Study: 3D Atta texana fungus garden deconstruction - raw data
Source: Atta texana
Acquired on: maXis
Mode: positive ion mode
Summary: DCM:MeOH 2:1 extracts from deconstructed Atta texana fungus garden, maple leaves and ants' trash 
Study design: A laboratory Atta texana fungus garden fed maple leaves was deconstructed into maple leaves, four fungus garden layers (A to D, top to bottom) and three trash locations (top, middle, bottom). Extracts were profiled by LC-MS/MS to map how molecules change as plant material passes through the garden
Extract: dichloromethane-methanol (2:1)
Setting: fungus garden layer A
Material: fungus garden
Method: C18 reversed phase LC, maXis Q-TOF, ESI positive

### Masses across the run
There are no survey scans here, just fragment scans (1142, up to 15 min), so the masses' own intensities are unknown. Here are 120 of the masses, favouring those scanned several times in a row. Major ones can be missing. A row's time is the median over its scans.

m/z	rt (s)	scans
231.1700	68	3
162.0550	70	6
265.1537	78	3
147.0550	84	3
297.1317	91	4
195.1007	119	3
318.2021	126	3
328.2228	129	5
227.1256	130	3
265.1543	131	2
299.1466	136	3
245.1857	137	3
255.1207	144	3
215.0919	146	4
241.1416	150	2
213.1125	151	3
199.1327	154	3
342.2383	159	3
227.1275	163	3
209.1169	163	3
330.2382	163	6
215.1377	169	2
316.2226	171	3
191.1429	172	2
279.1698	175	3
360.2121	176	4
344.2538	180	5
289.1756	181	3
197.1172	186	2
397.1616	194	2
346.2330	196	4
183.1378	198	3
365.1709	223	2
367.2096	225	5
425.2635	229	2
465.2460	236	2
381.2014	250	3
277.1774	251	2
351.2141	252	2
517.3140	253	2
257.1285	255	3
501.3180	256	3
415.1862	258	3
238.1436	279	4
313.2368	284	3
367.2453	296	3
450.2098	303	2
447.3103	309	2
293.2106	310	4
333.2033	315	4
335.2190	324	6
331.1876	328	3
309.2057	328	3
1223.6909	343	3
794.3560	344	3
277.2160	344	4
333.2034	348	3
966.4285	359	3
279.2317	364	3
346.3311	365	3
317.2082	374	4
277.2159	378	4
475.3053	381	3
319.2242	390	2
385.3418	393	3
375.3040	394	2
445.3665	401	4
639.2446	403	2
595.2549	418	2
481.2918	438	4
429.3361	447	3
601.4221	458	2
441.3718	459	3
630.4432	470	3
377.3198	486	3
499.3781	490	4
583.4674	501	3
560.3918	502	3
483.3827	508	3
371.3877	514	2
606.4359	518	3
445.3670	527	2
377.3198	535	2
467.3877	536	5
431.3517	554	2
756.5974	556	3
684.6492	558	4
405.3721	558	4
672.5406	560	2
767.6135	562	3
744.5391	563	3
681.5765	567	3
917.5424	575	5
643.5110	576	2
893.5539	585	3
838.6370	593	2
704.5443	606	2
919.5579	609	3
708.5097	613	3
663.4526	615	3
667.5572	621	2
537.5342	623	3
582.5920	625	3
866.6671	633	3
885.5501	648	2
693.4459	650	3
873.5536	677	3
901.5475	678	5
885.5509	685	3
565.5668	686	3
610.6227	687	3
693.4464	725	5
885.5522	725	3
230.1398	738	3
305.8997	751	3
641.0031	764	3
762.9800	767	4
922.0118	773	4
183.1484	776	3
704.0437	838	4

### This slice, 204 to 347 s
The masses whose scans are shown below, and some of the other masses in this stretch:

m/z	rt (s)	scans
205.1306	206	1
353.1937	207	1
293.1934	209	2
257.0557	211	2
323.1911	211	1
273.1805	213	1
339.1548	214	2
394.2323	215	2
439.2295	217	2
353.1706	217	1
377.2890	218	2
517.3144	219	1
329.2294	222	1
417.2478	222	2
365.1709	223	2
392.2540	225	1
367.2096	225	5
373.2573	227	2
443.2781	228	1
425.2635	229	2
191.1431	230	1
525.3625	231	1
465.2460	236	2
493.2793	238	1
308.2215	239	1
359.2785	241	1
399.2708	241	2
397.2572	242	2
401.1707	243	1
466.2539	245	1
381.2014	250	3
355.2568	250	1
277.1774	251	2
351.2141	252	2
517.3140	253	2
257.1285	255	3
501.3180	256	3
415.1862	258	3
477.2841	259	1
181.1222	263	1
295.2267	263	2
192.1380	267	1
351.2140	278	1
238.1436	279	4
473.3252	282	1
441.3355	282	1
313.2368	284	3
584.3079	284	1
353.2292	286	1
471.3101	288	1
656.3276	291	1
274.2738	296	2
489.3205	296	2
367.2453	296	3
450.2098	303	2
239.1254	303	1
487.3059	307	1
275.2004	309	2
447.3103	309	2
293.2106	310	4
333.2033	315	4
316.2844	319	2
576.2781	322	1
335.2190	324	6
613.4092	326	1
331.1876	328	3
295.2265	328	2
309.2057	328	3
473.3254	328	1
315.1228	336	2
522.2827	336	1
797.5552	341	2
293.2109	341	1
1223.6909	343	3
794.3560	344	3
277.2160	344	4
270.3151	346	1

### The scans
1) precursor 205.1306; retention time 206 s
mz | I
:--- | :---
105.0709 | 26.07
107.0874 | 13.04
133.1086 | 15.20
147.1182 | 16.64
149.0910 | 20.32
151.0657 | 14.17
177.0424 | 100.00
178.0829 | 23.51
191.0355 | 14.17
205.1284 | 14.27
No annotation.

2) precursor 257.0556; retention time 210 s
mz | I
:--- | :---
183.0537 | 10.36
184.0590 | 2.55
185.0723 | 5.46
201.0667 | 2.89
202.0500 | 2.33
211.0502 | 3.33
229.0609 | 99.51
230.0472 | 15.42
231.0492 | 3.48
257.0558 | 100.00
Likely formula C13H8N2O4 ([M+H]+, ion C13H9N2O4+). Estimated probability 0.85.
Possible structures for C13H8N2O4 [M+H]+ (probability):
8-amino-7-oxophenoxazine-2-carboxylic acid, Nc1cc2nc3cc(C(=O)O)ccc3oc-2cc1=O (in silico), p=10%
8-amino-7-oxophenoxazine-3-carboxylic acid, Nc1cc2nc3ccc(C(=O)O)cc3oc-2cc1=O, p=4%
Phenacein, O=C(O)c1cc(=O)cc2[nH]c3c(O)cccc3nc1-2, p=3%
none of these, p=83%
Assigned peaks:
m/z 229.0609 C12H9N2O3+ (CO lost)
m/z 257.0558 C13H9N2O4+ (precursor)

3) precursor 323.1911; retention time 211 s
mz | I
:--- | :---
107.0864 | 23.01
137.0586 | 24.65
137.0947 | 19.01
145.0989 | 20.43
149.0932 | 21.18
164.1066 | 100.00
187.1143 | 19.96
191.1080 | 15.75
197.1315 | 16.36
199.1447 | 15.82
Unknown.

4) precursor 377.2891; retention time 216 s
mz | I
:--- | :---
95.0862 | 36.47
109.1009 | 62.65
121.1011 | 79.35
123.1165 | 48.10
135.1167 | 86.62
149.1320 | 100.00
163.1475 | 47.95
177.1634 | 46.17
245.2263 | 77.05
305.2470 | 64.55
Best ion formula, uncertain: C20H41O6+. This ion alone may not settle the call. Estimated probability 0.76.
Assigned peaks:
m/z 95.0862 C7H11+
m/z 109.1009 C8H13+
m/z 121.1011 C9H13+
m/z 123.1165 C9H15+
m/z 135.1167 C10H15+
m/z 149.1320 C11H17+
m/z 163.1475 C12H19+
m/z 177.1634 C13H21+
m/z 245.2263 C18H29+
m/z 305.2470 C20H33O2+

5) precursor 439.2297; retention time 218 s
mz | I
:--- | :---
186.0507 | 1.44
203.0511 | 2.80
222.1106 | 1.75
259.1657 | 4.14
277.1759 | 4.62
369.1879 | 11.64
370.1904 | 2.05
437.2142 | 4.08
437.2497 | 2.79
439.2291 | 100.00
Best ion formula, uncertain: C21H36NaO8+. Estimated probability 0.83.
Assigned peaks:
m/z 259.1657 C15H24NaO2+ (C6H12O6 lost)
m/z 277.1759 C15H26NaO3+ (C6H10O5 lost)
m/z 369.1879 C17H30NaO7+ (C4H6O lost)
m/z 439.2291 C21H36NaO8+ (precursor)

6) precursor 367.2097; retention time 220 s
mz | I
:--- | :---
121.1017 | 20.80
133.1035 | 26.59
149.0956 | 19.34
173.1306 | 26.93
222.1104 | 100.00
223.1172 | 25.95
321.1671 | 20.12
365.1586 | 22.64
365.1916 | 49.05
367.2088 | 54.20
Neutral losses: C2H6O to 321.1671. Small ions: 121.1017 C9H13+.

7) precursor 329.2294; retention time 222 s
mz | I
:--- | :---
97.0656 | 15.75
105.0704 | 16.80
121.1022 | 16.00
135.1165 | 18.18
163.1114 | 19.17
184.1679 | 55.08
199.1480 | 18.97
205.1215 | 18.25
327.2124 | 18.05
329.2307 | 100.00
Small ions: 135.1165 C10H15+, 105.0704 C8H9+.

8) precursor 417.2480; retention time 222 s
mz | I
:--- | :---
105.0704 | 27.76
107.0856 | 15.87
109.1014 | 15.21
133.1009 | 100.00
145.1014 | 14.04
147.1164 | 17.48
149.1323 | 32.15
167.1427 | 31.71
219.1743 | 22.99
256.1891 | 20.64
Likely formula C21H36O8 ([M+H]+, ion C21H37O8+). Estimated probability 0.84.
Assigned peaks:
m/z 105.0704 C8H9+
m/z 107.0856 C8H11+
m/z 109.1014 C8H13+
m/z 147.1164 C11H15+
m/z 149.1323 C11H17+
m/z 167.1427 C11H19O+
m/z 219.1743 C15H23O+ (C6H14O7 lost)

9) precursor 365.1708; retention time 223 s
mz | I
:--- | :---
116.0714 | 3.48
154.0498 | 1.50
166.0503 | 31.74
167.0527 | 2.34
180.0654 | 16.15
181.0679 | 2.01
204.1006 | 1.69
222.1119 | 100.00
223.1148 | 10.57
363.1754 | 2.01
Likely formula C18H24N2O6 ([M+H]+, ion C18H25N2O6+). Estimated probability 0.77. Likely class: Carboxylic acids and derivatives.
Assigned peaks:
m/z 166.0503 C8H8NO3+ (C10H17NO3 lost)
m/z 180.0654 C9H10NO3+ (C9H15NO3 lost)
m/z 222.1119 C12H16NO3+ (C6H9NO3 lost)

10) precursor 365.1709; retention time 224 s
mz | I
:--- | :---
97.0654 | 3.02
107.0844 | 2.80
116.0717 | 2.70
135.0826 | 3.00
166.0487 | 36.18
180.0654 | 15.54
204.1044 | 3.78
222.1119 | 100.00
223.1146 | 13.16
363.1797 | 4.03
Likely formula C18H24N2O6 ([M+H]+, ion C18H25N2O6+). Estimated probability 0.75.
Assigned peaks:
m/z 180.0654 C9H10NO3+ (C9H15NO3 lost)
m/z 222.1119 C12H16NO3+ (C6H9NO3 lost)

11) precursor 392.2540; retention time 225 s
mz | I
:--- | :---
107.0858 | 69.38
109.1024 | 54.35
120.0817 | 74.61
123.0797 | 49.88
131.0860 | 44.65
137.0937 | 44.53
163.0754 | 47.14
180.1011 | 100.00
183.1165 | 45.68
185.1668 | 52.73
Small ions: 131.0860 C10H11+, 107.0858 C8H11+.

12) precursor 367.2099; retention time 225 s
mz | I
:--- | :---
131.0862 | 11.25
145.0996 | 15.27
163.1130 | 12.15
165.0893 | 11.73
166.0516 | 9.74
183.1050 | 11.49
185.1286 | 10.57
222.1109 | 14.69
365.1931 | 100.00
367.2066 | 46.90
Best ion formula, uncertain: C20H31O6+. A better scan would help confirm this.

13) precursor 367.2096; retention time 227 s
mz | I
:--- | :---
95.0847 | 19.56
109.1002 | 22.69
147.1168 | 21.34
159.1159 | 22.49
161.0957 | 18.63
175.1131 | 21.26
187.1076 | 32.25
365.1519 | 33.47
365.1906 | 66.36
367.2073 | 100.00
Small ions: 159.1159 C12H15+, 147.1168 C11H15+, 95.0847 C7H11+.

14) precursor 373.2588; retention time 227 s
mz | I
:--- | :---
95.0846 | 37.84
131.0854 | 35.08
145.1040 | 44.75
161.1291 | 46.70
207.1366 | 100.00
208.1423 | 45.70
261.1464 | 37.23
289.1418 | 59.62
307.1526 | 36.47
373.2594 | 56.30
Small ions: 131.0854 C10H11+, 95.0846 C7H11+.

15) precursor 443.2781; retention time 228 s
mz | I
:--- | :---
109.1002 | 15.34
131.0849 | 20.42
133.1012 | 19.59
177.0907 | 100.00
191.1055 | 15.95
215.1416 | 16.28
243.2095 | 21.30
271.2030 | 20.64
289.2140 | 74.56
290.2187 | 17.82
Ion formula C27H39O5+; adduct and structure open. A better scan would help confirm this. Estimated probability 0.93.
Assigned peaks:
m/z 109.1002 C8H13+
m/z 131.0849 C10H11+
m/z 177.0907 C11H13O2+
m/z 243.2095 C18H27+

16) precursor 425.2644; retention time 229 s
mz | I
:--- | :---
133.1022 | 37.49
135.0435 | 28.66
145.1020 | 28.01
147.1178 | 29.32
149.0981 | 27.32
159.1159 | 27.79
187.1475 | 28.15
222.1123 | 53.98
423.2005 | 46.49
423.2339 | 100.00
Small ions: 159.1159 C12H15+.

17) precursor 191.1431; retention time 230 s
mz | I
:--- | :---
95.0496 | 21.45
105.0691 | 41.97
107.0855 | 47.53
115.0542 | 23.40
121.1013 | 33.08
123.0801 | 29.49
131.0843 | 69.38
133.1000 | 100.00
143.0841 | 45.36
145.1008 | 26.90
Likely formula C13H18O ([M+H]+, ion C13H19O+).

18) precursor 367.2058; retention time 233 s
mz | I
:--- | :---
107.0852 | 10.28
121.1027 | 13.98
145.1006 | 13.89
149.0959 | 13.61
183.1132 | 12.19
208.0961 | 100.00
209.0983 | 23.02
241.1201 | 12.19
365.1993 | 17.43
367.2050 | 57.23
Small ions: 107.0852 C8H11+.

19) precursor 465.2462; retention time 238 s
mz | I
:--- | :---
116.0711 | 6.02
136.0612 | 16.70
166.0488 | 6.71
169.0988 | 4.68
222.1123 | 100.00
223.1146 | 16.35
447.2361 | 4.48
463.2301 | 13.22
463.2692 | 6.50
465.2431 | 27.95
Best ion formula, uncertain: C25H37O8+. A better scan would help confirm this. Much of the strong signal is not assigned to this ion.

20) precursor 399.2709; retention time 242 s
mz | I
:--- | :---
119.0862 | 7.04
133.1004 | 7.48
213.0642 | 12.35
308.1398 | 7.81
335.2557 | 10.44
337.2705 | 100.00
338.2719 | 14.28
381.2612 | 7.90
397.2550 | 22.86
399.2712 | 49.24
Likely formula C20H40O6 ([M+Na]+, ion C20H40NaO6+). Estimated probability 0.76.
Possible structures for C20H40O6 [M+Na]+ (probability):
3,6,8,11-Tetrahydroxy-16,17-dimethyloctadecanoic acid, CC(C)C(C)CCCCC(O)CCC(O)CC(O)CCC(O)CC(=O)O, p=5%
none of these, p=95%
Assigned peaks:
m/z 119.0862 C9H11+
m/z 335.2557 C19H36NaO3+ (CH2O2 + H2O lost)
m/z 337.2705 C19H38NaO3+ (CH2O3 lost)
m/z 381.2612 C20H38NaO5+ (H2O lost)
m/z 399.2712 C20H40NaO6+ (precursor)

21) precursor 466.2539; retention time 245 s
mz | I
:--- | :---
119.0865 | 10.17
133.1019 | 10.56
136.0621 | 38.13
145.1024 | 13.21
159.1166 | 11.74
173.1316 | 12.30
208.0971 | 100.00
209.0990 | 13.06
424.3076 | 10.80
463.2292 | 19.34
Best ion formula, uncertain: C23H36N3O7+. Estimated probability 0.60.
Assigned peaks:
m/z 136.0621 C7H8N2O+•
m/z 159.1166 C12H15+
m/z 173.1316 C13H17+
m/z 208.0971 C11H14NO3+

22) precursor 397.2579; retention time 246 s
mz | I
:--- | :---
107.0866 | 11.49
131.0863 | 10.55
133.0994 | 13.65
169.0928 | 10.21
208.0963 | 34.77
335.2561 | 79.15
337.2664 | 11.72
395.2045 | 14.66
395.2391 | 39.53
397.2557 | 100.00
Best ion formula, uncertain: C22H37O6+.

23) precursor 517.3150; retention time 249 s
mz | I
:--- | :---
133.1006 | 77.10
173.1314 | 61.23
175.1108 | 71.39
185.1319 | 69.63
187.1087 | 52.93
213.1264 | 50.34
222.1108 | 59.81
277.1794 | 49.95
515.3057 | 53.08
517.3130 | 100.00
Ion formula C30H45O7+; adduct and structure open.

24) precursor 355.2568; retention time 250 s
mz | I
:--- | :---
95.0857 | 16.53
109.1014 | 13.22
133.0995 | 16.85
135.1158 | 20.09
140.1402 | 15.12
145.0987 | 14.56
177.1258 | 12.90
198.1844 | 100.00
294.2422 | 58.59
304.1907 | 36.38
Small ions: 109.1014 C8H13+, 95.0857 C7H11+.

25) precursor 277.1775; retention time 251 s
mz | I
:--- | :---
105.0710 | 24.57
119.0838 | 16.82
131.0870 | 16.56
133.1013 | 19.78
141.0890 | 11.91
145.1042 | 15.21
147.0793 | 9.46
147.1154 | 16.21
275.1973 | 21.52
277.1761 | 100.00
Best ion formula, uncertain: C15H26NaO3+. A better scan would help confirm this.

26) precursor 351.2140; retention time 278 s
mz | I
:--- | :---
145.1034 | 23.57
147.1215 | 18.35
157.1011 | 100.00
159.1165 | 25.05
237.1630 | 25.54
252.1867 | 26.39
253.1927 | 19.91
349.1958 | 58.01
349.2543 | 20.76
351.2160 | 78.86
Best ion formula, uncertain: C18H32NaO5+. This spectrum alone may not be enough to confirm it.

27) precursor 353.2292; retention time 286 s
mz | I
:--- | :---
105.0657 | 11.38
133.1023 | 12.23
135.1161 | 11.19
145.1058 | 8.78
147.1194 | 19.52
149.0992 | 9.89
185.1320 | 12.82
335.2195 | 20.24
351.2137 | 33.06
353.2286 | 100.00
Best ion formula, uncertain: C18H34NaO5+. This ion alone may not settle the call.

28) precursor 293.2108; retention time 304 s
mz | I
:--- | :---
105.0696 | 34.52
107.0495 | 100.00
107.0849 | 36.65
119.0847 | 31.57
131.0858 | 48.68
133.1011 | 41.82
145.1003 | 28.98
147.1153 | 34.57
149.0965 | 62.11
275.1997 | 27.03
Ion formula C18H29O3+; adduct and structure open. Estimated probability 1.00.
Assigned peaks:
m/z 105.0696 C8H9+ (C10H20O3 lost)
m/z 107.0495 C7H7O+ (C11H22O2 lost)
m/z 107.0849 C8H11+ (C10H18O3 lost)
m/z 119.0847 C9H11+ (C9H18O3 lost)
m/z 131.0858 C10H11+ (C8H18O3 lost)
m/z 149.0965 C10H13O+ (C8H16O2 lost)
m/z 275.1997 C18H27O2+ (H2O lost)

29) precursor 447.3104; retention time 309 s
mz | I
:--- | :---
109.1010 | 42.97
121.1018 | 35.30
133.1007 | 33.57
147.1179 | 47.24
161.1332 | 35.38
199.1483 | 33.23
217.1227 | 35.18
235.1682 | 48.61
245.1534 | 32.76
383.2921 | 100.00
Ion formula C27H43O5+; adduct and structure open. Estimated probability 0.96.
Assigned peaks:
m/z 109.1010 C8H13+
m/z 121.1018 C9H13+
m/z 161.1332 C12H17+
m/z 199.1483 C15H19+
m/z 217.1227 C14H17O2+
m/z 235.1682 C15H23O2+
m/z 245.1534 C16H21O2+
m/z 383.2921 C26H39O2+ (CH2O2 + H2O lost)

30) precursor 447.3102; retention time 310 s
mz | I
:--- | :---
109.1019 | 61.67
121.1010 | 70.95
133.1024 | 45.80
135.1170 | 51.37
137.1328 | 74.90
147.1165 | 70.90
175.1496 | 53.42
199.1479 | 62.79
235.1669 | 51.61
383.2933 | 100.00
Ion formula C27H43O5+; adduct and structure open. Estimated probability 0.96.
Assigned peaks:
m/z 109.1019 C8H13+
m/z 121.1010 C9H13+
m/z 135.1170 C10H15+
m/z 137.1328 C10H17+
m/z 147.1165 C11H15+
m/z 199.1479 C15H19+
m/z 383.2933 C26H39O2+ (CH2O2 + H2O lost)

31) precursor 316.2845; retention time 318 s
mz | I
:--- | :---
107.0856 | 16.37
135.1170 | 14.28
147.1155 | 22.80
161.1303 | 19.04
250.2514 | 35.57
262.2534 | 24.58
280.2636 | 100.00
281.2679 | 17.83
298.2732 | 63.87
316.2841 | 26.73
Ion formula C18H38NO3+; adduct and structure open. Estimated probability 0.98.
Assigned peaks:
m/z 107.0856 C8H11+
m/z 135.1170 C10H15+
m/z 250.2514 C17H32N+
m/z 262.2534 C18H32N+ (3 H2O lost)
m/z 280.2636 C18H34NO+ (2 H2O lost)
m/z 298.2732 C18H36NO2+ (H2O lost)
m/z 316.2841 C18H38NO3+ (precursor)

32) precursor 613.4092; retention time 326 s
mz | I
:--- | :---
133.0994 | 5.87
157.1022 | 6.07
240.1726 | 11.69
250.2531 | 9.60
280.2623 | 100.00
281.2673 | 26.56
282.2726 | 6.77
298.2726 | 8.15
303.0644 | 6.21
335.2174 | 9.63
Ion formula C37H57O7+; adduct and structure open. A better scan would help confirm this. Much of the strong signal is not assigned to this ion.

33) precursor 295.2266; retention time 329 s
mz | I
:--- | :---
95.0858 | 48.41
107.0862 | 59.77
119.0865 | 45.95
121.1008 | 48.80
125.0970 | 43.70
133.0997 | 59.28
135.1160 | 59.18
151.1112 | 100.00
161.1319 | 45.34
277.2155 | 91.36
Ion formula C18H31O3+; adduct and structure open. Estimated probability 1.00.
Assigned peaks:
m/z 95.0858 C7H11+
m/z 107.0862 C8H11+ (C10H20O3 lost)
m/z 121.1008 C9H13+ (C9H18O3 lost)
m/z 135.1160 C10H15+ (C8H16O3 lost)
m/z 151.1112 C10H15O+ (C8H16O2 lost)
m/z 161.1319 C12H17+ (C6H14O3 lost)
m/z 277.2155 C18H29O2+ (H2O lost)

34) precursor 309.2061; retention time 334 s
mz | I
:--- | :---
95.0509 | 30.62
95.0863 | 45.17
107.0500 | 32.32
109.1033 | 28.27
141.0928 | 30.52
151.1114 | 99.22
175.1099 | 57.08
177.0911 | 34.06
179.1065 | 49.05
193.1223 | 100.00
Ion formula C18H29O4+; adduct and structure open. Estimated probability 0.96.
Assigned peaks:
m/z 95.0863 C7H11+
m/z 107.0500 C7H7O+
m/z 151.1114 C10H15O+ (C8H14O3 lost)
m/z 177.0911 C11H13O2+ (C7H16O2 lost)
m/z 179.1065 C11H15O2+ (C7H14O2 lost)
m/z 193.1223 C12H17O2+ (C6H12O2 lost)

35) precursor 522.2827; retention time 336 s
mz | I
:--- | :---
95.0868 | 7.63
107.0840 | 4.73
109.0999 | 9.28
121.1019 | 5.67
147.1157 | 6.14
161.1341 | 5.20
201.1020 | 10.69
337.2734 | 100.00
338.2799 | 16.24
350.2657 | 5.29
Tentatively the lipid LPS 18:2 (C24H44NO9P, [M+H]+). Estimated probability 0.53.
Assigned peaks:
m/z 121.1019 C9H13+
m/z 337.2734 C21H37O3+ (C3H8NO6P lost)
m/z 338.2799 C17H41NO3P+ (C7H4O6 lost)

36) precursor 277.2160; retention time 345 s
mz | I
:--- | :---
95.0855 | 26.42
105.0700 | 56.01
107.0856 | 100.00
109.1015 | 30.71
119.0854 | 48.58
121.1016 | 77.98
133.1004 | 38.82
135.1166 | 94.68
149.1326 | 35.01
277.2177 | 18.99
Ion formula C18H29O2+; adduct and structure open. Estimated probability 1.00.
Assigned peaks:
m/z 95.0855 C7H11+ (C11H18O2 lost)
m/z 105.0700 C8H9+ (C10H20O2 lost)
m/z 107.0856 C8H11+ (C10H18O2 lost)
m/z 109.1015 C8H13+ (C10H16O2 lost)
m/z 119.0854 C9H11+ (C9H18O2 lost)
m/z 121.1016 C9H13+ (C9H16O2 lost)
m/z 135.1166 C10H15+ (C8H14O2 lost)
m/z 149.1326 C11H17+ (C7H12O2 lost)
m/z 277.2177 C18H29O2+ (precursor)

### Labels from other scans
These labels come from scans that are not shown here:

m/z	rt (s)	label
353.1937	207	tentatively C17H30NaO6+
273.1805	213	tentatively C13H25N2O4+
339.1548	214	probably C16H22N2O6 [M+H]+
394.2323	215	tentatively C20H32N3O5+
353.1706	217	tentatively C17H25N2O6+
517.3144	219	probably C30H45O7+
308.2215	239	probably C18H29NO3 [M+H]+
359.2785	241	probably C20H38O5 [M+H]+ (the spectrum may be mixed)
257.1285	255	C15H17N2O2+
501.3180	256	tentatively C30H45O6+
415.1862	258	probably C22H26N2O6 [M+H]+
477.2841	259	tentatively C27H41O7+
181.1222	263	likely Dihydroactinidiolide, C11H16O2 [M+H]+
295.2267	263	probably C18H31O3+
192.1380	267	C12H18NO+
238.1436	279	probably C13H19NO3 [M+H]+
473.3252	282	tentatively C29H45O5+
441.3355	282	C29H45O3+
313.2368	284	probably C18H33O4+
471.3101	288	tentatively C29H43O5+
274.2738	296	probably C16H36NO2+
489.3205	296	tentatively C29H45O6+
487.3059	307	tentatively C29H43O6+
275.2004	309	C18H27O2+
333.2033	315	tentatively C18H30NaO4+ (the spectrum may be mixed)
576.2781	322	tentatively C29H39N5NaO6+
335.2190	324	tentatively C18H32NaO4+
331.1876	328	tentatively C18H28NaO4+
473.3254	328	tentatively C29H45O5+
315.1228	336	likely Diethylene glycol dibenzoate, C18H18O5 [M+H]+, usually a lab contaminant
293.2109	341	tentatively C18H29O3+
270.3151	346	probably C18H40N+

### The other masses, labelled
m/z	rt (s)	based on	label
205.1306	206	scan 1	unknown
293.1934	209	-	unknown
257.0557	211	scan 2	probably C13H8N2O4 [M+H]+
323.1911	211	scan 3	unknown
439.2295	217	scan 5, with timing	probably [M+Na]+ of the molecule that gives 417.2478 (C21H36O8)
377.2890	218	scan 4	tentatively C20H41O6+
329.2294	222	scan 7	unknown
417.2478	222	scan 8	probably C21H36O8 [M+H]+
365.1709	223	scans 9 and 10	probably C18H24N2O6 [M+H]+
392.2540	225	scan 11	unknown
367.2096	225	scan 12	tentatively C20H31O6+
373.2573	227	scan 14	unknown
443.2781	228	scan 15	probably C27H39O5+
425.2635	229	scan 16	unknown
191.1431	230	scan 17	probably C13H18O [M+H]+
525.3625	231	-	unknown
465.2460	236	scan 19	tentatively C25H37O8+ (the spectrum may be mixed)
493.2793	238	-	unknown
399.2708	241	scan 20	probably C20H40O6 [M+Na]+
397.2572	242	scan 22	tentatively C22H37O6+
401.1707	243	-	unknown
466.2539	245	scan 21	tentatively C23H36N3O7+
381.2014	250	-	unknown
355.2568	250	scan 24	unknown
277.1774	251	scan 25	tentatively C15H26NaO3+
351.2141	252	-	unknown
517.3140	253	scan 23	probably C30H45O7+
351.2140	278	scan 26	tentatively C18H32NaO5+
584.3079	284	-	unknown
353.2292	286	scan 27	tentatively C18H34NaO5+
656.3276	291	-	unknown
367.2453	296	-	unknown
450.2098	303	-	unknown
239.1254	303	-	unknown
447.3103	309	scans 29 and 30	C27H43O5+
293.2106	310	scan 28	C18H29O3+
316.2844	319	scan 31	C18H38NO3+
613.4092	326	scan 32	probably C37H57O7+ (the spectrum may be mixed)
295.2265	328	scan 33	C18H31O3+
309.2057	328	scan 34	C18H29O4+
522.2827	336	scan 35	tentatively LPS 18:2, C24H44NO9P [M+H]+
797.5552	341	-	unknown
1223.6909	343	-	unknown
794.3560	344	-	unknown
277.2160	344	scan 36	C18H29O2+

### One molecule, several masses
- At 222 s, 2 masses probably come from one molecule, C21H36O8: 417.2478 [M+H]+ and 439.2295 [M+Na]+.